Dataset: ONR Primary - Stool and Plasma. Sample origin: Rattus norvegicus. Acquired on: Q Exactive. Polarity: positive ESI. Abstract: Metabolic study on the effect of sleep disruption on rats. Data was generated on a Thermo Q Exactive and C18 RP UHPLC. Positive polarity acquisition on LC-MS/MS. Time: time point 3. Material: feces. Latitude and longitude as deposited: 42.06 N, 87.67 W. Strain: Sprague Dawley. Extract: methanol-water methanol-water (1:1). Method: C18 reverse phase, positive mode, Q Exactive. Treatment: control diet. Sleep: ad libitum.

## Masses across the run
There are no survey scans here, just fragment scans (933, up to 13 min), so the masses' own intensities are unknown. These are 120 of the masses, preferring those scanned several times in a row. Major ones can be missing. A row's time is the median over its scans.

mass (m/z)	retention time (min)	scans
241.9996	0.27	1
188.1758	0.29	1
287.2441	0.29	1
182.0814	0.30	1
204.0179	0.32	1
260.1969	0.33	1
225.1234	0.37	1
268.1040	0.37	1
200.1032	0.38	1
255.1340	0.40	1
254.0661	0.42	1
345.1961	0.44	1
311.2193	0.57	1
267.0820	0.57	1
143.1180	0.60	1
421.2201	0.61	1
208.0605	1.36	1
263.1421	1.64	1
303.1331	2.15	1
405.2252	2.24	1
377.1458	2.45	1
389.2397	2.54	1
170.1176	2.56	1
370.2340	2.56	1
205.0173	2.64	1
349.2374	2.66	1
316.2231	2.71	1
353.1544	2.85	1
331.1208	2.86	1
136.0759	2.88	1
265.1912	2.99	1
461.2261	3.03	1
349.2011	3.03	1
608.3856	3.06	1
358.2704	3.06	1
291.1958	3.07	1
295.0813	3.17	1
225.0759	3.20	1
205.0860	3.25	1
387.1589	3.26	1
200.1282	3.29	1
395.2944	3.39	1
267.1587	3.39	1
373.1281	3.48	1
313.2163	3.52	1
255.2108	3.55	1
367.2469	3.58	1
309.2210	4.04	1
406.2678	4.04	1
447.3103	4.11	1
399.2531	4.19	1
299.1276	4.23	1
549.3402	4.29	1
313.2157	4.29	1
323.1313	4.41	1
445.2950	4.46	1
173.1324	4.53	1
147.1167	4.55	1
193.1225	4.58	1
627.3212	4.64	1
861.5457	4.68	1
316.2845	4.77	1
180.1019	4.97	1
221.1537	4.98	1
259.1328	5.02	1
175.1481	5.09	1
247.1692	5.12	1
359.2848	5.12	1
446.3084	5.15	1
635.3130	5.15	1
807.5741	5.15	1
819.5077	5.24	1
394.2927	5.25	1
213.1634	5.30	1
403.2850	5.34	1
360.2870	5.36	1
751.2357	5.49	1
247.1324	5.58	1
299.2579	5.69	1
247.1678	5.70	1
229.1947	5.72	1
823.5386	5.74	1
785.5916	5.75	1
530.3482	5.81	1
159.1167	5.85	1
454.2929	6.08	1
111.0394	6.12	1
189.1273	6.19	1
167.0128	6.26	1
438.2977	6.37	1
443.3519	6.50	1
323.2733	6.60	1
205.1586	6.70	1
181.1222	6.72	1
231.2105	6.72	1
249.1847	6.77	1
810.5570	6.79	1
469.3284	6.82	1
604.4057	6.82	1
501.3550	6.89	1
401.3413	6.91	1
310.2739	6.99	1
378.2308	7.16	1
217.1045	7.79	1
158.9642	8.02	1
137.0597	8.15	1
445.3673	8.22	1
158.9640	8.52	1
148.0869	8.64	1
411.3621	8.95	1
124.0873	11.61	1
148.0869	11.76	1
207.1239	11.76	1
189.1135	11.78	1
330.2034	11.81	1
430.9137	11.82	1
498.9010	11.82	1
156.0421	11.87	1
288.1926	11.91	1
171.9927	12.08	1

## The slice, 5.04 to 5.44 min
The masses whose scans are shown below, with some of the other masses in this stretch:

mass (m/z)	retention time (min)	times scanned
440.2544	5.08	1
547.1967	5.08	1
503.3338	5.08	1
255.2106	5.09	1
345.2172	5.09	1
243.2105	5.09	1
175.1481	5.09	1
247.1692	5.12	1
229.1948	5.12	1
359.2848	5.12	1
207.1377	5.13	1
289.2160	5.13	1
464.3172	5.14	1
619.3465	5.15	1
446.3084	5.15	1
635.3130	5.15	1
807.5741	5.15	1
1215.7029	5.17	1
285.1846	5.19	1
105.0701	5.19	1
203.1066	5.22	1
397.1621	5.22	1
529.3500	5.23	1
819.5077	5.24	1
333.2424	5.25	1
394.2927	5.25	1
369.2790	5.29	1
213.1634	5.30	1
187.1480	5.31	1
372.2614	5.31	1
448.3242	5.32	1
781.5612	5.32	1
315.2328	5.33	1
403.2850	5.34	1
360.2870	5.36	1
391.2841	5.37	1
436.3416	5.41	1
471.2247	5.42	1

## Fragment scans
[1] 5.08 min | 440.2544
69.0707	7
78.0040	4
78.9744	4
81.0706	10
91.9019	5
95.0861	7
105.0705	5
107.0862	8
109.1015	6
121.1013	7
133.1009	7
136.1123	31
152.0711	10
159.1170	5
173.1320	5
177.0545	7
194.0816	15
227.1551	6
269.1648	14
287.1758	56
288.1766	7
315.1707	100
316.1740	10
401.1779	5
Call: Ion formula probably C25H34N3O4+. This ion alone may not settle the call. Confidence 0.61.
Assigned peaks:
315.1707 C18H23N2O3+
287.1758 C17H23N2O2+
269.1648 C17H21N2O+
227.1551 C15H19N2+
194.0816 C10H12NO3+
177.0545 C10H9O3+
173.1320 C13H17+
159.1170 C12H15+
152.0711 C8H10NO2+
136.1123 C9H14N+
133.1009 C10H13+
121.1013 C9H13+
109.1015 C8H13+
107.0862 C8H11+
105.0705 C8H9+
95.0861 C7H11+
81.0706 C6H9+
69.0707 C5H9+

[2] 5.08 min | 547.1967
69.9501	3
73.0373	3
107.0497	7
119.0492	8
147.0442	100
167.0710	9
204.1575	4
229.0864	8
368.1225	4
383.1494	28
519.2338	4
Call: Ion formula probably C31H31O9+. Confidence 0.77.
Assigned peaks:
383.1494 C22H23O6+
229.0864 C14H13O3+
167.0710 C9H11O3+
147.0442 C9H7O2+
119.0492 C8H7O+
107.0497 C7H7O+

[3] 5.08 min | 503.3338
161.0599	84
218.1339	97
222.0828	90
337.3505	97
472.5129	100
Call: Ion formula probably C28H48NaO6+. This scan alone may not settle the call.

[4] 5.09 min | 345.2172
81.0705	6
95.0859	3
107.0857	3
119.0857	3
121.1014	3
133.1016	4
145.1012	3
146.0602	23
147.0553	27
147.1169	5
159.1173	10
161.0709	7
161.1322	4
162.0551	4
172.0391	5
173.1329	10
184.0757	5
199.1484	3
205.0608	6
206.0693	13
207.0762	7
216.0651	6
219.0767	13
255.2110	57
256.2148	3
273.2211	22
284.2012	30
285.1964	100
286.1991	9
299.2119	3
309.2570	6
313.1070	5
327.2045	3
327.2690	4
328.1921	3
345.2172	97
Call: Likely formula C20H28N2O3 ([M+H]+, ion C20H29N2O3+). This scan alone may not settle the call. Confidence 0.80.
Assigned peaks:
345.2172 precursor
285.1964 C18H25N2O+
284.2012 C19H26NO+
273.2211 C19H29O+
255.2110 C19H27+
219.0767 C11H11N2O3+
207.0762 C10H11N2O3+
206.0693 C10H10N2O3+•
205.0608 C10H9N2O3+
184.0757 C12H10NO+
173.1329 C13H17+
172.0391 C10H6NO2+
162.0551 C9H8NO2+
161.1322 C12H17+
161.0709 C9H9N2O+
159.1173 C12H15+
147.1169 C11H15+
147.0553 C8H7N2O+
146.0602 C9H8NO+
81.0705 C6H9+

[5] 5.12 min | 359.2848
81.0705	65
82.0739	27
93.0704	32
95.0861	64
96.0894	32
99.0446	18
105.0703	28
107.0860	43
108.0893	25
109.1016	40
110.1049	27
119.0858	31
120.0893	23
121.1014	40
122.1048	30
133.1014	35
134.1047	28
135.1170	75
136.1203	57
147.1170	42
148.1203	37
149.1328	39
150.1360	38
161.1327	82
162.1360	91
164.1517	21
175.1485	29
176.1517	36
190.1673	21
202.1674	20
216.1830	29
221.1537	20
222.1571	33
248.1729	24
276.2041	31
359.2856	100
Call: Fragments with one fitting formula: 149.1328 C11H17+, 147.1170 C11H15+, 135.1170 C10H15+, 133.1014 C10H13+, 121.1014 C9H13+, 119.0858 C9H11+, 109.1016 C8H13+, 107.0860 C8H11+, 105.0703 C8H9+, 99.0446 C5H7O2+, 95.0861 C7H11+, 93.0704 C7H9+, 81.0705 C6H9+. Formula: undetermined. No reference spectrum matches.

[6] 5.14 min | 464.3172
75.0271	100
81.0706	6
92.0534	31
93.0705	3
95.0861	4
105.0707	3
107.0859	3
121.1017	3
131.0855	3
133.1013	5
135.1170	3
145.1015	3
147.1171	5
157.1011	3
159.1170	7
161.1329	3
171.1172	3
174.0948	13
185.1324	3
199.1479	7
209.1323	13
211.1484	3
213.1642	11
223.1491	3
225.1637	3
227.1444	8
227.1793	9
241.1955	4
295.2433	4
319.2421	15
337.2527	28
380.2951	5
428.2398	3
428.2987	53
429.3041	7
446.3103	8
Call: [M+H-H2O]+ of C27H47NO4S; best candidate, uncertain: CSCCNC(=O)CCC(C)C1CCC2C3C(O)CC4CC(O)CCC4(C)C3CC(O)C12C. Confidence 0.58.
Assigned peaks:
446.3103 C27H44NO2S+
428.2987 C27H42NOS+
380.2951 C26H38NO+
337.2527 C24H33O+
319.2421 C24H31+
295.2433 C22H31+
227.1793 C17H23+
227.1444 C16H19O+
213.1642 C16H21+
209.1323 C16H17+
199.1479 C15H19+
174.0948 C8H16NOS+
159.1170 C12H15+
147.1171 C11H15+
133.1013 C10H13+
95.0861 C7H11+
92.0534 C3H10NS+
81.0706 C6H9+
75.0271 C3H7S+
Chance of each structure for C27H47NO4S [M+H-H2O]+:
CSCCNC(=O)CCC(C)C1CCC2C3C(O)CC4CC(O)CCC4(C)C3CC(O)C12C: 0.58
CSCCNC(=O)CCC(C)C1CCC2C3C(O)C(O)C4CC(O)CCC4(C)C3CCC12C: 0.09
something else: 0.33

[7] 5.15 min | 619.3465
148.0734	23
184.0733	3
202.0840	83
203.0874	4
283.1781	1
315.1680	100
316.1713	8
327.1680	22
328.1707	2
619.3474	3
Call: [M+Na]+ of C33H48N4O6, probably Stercobilinogen, CCC1C(=O)NC(Cc2[nH]c(Cc3[nH]c(CC4NC(=O)C(C)C4CC)c(C)c3CCC(=O)O)c(CCC(=O)O)c2C)C1C. Confidence 0.77.
Assigned peaks:
619.3474 precursor
202.0840 C10H13NNaO2+
148.0734 C7H11NNaO+
Chance of each structure for C33H48N4O6 [M+Na]+:
Stercobilinogen, CCC1C(=O)NC(Cc2[nH]c(Cc3[nH]c(CC4NC(=O)C(C)C4CC)c(C)c3CCC(=O)O)c(CCC(=O)O)c2C)C1C: 0.77
something else: 0.23

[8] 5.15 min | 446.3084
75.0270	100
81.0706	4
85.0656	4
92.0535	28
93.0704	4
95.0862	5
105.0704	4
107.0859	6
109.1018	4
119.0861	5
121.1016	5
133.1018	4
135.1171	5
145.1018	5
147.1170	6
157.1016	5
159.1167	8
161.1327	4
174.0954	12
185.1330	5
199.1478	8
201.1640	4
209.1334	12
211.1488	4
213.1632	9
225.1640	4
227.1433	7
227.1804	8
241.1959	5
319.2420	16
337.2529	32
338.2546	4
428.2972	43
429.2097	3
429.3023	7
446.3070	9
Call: Comes out with scan 6, and the two masses fit one molecule, C27H47NO4S, as [M+H-H2O]+ there and [M+H-2H2O]+ here. [M+H-2H2O]+ of C27H47NO4S; best candidate, uncertain: CSCCNC(=O)CCC(C)C1CCC2C3C(O)CC4CC(O)CCC4(C)C3CC(O)C12C. Confidence 0.67.
Assigned peaks:
446.3070 precursor
337.2529 C24H33O+
319.2420 C24H31+
241.1959 C18H25+
227.1804 C17H23+
227.1433 C16H19O+
225.1640 C17H21+
209.1334 C16H17+
199.1478 C15H19+
185.1330 C14H17+
174.0954 C8H16NOS+
161.1327 C12H17+
159.1167 C12H15+
157.1016 C12H13+
147.1170 C11H15+
145.1018 C11H13+
135.1171 C10H15+
133.1018 C10H13+
121.1016 C9H13+
119.0861 C9H11+
107.0859 C8H11+
95.0862 C7H11+
92.0535 C3H10NS+
75.0270 C3H7S+
Chance of each structure for C27H47NO4S [M+H-2H2O]+:
CSCCNC(=O)CCC(C)C1CCC2C3C(O)CC4CC(O)CCC4(C)C3CC(O)C12C: 0.67
something else: 0.33

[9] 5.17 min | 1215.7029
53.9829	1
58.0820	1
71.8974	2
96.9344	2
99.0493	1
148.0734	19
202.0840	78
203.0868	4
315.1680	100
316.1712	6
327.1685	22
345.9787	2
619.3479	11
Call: Appears at about the same time as scan 7, and the two masses fit one molecule, C33H48N4O6, as [M+Na]+ there and [2M+Na]+ here. So this ion is probably C66H96N8NaO12+.
Assigned peaks:
148.0734 C7H11NNaO+

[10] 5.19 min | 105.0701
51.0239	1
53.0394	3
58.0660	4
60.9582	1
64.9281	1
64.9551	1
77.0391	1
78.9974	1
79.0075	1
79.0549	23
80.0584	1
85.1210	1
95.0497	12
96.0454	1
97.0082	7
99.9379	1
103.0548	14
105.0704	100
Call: The ion is C8H9+.

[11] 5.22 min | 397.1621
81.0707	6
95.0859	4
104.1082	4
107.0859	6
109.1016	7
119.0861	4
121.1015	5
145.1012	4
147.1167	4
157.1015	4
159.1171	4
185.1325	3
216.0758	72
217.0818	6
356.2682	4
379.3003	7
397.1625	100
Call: [M+Na]+ of C21H26O6, probably C=CCc1cc(OC)c(OC(C)C(O)c2ccc(O)c(OC)c2)c(OC)c1. Confidence 0.77. Likely class: Phenols.
Assigned peaks:
397.1625 precursor
216.0758 C11H13NaO3+•
185.1325 C14H17+
159.1171 C12H15+
157.1015 C12H13+
147.1167 C11H15+
145.1012 C11H13+
121.1015 C9H13+
119.0861 C9H11+
109.1016 C8H13+
107.0859 C8H11+
95.0859 C7H11+
81.0707 C6H9+
Chance of each structure for C21H26O6 [M+Na]+:
C=CCc1cc(OC)c(OC(C)C(O)c2ccc(O)c(OC)c2)c(OC)c1: 0.77
COCC=Cc1ccc(OC(C)C(O)c2ccc(O)c(OC)c2)c(OC)c1 (in silico): 0.04
something else: 0.19

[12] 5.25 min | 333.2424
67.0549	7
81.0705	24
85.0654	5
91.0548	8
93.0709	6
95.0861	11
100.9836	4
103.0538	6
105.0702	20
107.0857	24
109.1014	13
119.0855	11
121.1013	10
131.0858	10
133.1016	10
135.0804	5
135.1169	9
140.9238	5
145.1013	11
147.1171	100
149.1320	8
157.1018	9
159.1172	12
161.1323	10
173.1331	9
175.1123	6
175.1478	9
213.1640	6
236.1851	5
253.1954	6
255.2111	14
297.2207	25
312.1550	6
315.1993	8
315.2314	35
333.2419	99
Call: Likely formula C21H32O3 ([M+H]+, ion C21H33O3+). Confidence 0.83.
Assigned peaks:
333.2419 precursor
255.2111 C19H27+
253.1954 C19H25+
213.1640 C16H21+
175.1478 C13H19+
175.1123 C12H15O+
173.1331 C13H17+
161.1323 C12H17+
159.1172 C12H15+
157.1018 C12H13+
149.1320 C11H17+
147.1171 C11H15+
145.1013 C11H13+
135.1169 C10H15+
135.0804 C9H11O+
133.1016 C10H13+
131.0858 C10H11+
121.1013 C9H13+
119.0855 C9H11+
109.1014 C8H13+
107.0857 C8H11+
105.0702 C8H9+
103.0538 C8H7+
95.0861 C7H11+
93.0709 C7H9+
91.0548 C7H7+
85.0654 C5H9O+
81.0705 C6H9+
67.0549 C5H7+
Chance of each structure for C21H32O3 [M+H]+:
Alfaxalone, CC(=O)C1CCC2C3CCC4CC(O)CCC4(C)C3C(=O)CC12C: 0.24
CC(=O)C1CCC2C3CCC4CCC(O)CC4(C)C3C(=O)CC12C: 0.06
CC(=O)C1CCC2C3CCC4CCCC(O)C4(C)C3C(=O)CC12C: 0.05
CC(=O)C1CCC2C3CCC4CC(O)C(=O)CC4(C)C3CCC12C: 0.05
CC(=O)C1CCC2(C)C(CCC3C4CCC(=O)OC4(C)CCC32)C1 (in silico): 0.03
something else: 0.57

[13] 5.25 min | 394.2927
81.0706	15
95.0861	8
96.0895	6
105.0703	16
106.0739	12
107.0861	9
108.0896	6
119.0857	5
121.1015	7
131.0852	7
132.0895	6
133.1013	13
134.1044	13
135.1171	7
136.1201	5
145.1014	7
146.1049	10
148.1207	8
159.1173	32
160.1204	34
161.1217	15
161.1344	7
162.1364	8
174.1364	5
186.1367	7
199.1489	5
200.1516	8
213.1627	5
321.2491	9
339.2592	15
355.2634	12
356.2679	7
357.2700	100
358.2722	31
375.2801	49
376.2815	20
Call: Fragments with one fitting formula: 159.1173 C12H15+, 145.1014 C11H13+, 135.1171 C10H15+, 133.1013 C10H13+, 121.1015 C9H13+, 107.0861 C8H11+, 105.0703 C8H9+, 95.0861 C7H11+, 81.0706 C6H9+. Formula: undetermined. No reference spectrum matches.

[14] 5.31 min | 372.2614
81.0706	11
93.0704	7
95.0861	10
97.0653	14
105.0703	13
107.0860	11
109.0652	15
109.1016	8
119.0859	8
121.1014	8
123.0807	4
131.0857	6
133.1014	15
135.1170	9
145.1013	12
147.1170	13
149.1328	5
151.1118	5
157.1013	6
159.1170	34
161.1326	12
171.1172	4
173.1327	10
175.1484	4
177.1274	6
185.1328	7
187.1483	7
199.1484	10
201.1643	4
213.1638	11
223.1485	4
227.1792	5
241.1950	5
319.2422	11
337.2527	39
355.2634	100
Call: Ion formula probably C24H35O3+. What was isolated is the M+1 isotope of that ion. Confidence 0.84.

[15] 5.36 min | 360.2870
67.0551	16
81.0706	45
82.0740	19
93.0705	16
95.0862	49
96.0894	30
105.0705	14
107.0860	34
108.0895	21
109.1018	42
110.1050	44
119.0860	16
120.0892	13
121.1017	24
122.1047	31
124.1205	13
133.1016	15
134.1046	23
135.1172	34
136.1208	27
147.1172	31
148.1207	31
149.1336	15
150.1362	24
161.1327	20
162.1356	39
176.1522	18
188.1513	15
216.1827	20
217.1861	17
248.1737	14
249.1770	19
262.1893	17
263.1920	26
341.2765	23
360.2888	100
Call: Fragments with one fitting formula: 147.1172 C11H15+, 135.1172 C10H15+, 133.1016 C10H13+, 121.1017 C9H13+, 119.0860 C9H11+, 109.1018 C8H13+, 107.0860 C8H11+, 105.0705 C8H9+, 95.0862 C7H11+, 93.0705 C7H9+, 81.0706 C6H9+. Formula: undetermined. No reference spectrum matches.

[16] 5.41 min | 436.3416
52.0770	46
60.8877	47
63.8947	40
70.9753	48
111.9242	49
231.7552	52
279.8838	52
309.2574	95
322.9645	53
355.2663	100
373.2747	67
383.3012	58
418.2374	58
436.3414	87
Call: Ion formula probably C26H46NO4+. This scan alone may not settle the call.

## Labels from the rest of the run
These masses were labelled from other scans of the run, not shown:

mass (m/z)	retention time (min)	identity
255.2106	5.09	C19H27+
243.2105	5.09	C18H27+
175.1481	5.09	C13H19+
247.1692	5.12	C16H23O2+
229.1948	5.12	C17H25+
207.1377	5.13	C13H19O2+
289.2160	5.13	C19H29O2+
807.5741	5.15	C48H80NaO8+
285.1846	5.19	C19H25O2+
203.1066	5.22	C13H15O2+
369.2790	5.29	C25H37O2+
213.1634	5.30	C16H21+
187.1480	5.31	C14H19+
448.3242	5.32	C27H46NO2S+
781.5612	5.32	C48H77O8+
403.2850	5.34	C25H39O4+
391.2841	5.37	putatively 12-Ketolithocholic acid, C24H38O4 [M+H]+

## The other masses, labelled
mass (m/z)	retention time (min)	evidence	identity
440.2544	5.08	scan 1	tentatively C25H34N3O4+
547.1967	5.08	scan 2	tentatively C31H31O9+
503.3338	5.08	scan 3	tentatively C28H48NaO6+
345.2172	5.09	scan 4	probably C20H28N2O3 [M+H]+
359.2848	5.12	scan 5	no label
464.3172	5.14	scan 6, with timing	probably [M+H-H2O]+ of the molecule that gives 446.3084 (C27H47NO4S)
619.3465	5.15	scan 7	likely Stercobilinogen, C33H48N4O6 [M+Na]+
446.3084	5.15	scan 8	tentatively CSCCNC(=O)CCC(C)C1CCC2C3C(O)CC4CC(O)CCC4(C)C3CC(O)C12C, C27H47NO4S [M+H-2H2O]+
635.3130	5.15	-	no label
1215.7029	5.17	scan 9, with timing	probably [2M+Na]+ of the molecule that gives 619.3465 (likely Stercobilinogen)
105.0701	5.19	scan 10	probably C8H9+
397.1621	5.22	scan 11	likely C=CCc1cc(OC)c(OC(C)C(O)c2ccc(O)c(OC)c2)c(OC)c1, C21H26O6 [M+Na]+
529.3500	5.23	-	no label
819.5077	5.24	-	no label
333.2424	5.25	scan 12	probably C21H32O3 [M+H]+
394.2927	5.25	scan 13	no label
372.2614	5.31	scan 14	perhaps an isotope peak of C24H35O3+
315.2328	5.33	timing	probably [M+H-H2O]+ of the molecule that gives 333.2424 (C21H32O3)
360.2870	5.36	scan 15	no label
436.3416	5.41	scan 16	tentatively C26H46NO4+
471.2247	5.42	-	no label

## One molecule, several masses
- At 5.15 min, 2 masses probably come from one molecule, likely Stercobilinogen (C33H48N4O6): 619.3465 [M+Na]+ and 1215.7029 [2M+Na]+.
- At 5.15 min, 2 masses probably come from one molecule, tentatively CSCCNC(=O)CCC(C)C1CCC2C3C(O)CC4CC(O)CCC4(C)C3CC(O)C12C (C27H47NO4S): 446.3084 [M+H-2H2O]+ and 464.3172 [M+H-H2O]+.
- At 5.25 min, 2 masses probably come from one molecule, C21H32O3: 333.2424 [M+H]+ and 315.2328 [M+H-H2O]+.